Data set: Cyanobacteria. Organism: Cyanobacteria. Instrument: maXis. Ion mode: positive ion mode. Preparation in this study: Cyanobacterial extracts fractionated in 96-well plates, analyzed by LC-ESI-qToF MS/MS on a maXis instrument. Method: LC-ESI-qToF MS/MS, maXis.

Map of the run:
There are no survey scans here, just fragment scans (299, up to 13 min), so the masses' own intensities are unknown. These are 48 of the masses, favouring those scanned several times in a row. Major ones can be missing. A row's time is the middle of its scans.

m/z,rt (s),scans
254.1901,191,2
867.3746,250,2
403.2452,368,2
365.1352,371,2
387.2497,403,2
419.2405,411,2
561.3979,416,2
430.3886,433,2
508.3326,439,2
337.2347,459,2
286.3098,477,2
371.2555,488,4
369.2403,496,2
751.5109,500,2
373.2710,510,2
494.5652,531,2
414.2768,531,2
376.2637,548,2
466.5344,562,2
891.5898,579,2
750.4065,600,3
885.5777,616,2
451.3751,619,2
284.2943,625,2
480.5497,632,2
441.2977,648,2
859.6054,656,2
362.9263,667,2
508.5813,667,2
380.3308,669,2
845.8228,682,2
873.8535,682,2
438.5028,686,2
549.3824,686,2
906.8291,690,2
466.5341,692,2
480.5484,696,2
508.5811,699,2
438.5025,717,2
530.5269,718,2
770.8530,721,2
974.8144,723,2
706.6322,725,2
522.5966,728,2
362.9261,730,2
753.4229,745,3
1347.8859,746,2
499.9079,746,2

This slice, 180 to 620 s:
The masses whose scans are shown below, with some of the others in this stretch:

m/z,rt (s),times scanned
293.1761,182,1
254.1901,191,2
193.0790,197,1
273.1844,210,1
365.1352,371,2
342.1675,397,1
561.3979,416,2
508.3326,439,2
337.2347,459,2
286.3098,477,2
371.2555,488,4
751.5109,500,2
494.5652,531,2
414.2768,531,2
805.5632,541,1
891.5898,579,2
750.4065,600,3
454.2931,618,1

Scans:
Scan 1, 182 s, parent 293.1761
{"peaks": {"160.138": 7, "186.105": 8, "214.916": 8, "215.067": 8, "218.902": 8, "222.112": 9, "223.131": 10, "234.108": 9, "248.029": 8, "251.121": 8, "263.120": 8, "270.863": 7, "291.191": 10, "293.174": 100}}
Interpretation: Best ion formula, uncertain: C17H25O4+. A better scan would help confirm this.

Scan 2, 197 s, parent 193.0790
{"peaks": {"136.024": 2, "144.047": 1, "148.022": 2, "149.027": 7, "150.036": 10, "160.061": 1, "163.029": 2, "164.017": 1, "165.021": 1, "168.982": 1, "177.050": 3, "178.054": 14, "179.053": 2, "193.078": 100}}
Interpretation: Best ion formula, uncertain: C10H13N2S+.
Fragment ions: 148.022 = C8H6NS+ (C2H7N lost); 150.036 = C8H8NS+ (C2H5N lost); 177.050 = C9H9N2S+ (CH4 lost); 193.078 = precursor

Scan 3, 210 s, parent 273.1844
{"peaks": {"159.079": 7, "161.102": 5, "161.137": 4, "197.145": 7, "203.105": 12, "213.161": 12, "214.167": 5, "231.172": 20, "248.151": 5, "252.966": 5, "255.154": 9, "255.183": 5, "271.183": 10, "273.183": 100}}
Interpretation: Best ion formula, uncertain: C18H25O2+.

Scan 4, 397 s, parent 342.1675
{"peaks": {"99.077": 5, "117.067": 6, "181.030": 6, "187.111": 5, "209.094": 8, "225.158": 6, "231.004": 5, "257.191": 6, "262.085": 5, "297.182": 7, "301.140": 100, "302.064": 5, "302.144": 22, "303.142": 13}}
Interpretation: Best ion formula, uncertain: C20H24NO4+. A better scan would help confirm this.
Fragment ions: 187.111 = C13H15O+ (C7H9NO3 lost); 209.094 = C15H13O+ (C5H11NO3 lost); 262.085 = C17H12NO2+; 301.140 = C18H21O4+ (C2H3N lost)

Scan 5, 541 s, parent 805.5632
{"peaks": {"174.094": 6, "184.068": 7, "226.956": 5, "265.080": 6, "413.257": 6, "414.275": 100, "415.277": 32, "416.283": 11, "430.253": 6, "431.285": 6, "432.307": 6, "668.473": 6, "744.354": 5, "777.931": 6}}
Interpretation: Best ion formula, uncertain: C46H79NO8P+. The selected precursor is its M+1 isotope peak.

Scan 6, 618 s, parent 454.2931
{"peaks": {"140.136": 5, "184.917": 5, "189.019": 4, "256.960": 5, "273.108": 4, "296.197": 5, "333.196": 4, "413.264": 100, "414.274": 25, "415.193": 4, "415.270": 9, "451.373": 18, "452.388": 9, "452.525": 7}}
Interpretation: Best ion formula, uncertain: C21H45NO7P+.
Fragment ions: 296.197 = C13H31NO4P+ (C8H14O3 lost); 413.264 = C19H42O7P+ (C2H3N lost)

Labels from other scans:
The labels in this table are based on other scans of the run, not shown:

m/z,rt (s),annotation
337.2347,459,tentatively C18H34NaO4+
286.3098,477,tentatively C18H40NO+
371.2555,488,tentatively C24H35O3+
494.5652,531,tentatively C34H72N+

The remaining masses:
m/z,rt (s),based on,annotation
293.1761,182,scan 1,tentatively C17H25O4+
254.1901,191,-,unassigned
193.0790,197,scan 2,tentatively C10H13N2S+
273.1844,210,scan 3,tentatively C18H25O2+
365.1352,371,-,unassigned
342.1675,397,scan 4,tentatively C20H24NO4+
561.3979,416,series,"likely an ethoxylated polymer, in a series with steps of C2H4O"
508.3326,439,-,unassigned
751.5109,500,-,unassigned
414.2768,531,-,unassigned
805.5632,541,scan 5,perhaps an isotope peak of C46H79NO8P+
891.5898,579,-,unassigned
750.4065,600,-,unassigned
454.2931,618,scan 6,tentatively C21H45NO7P+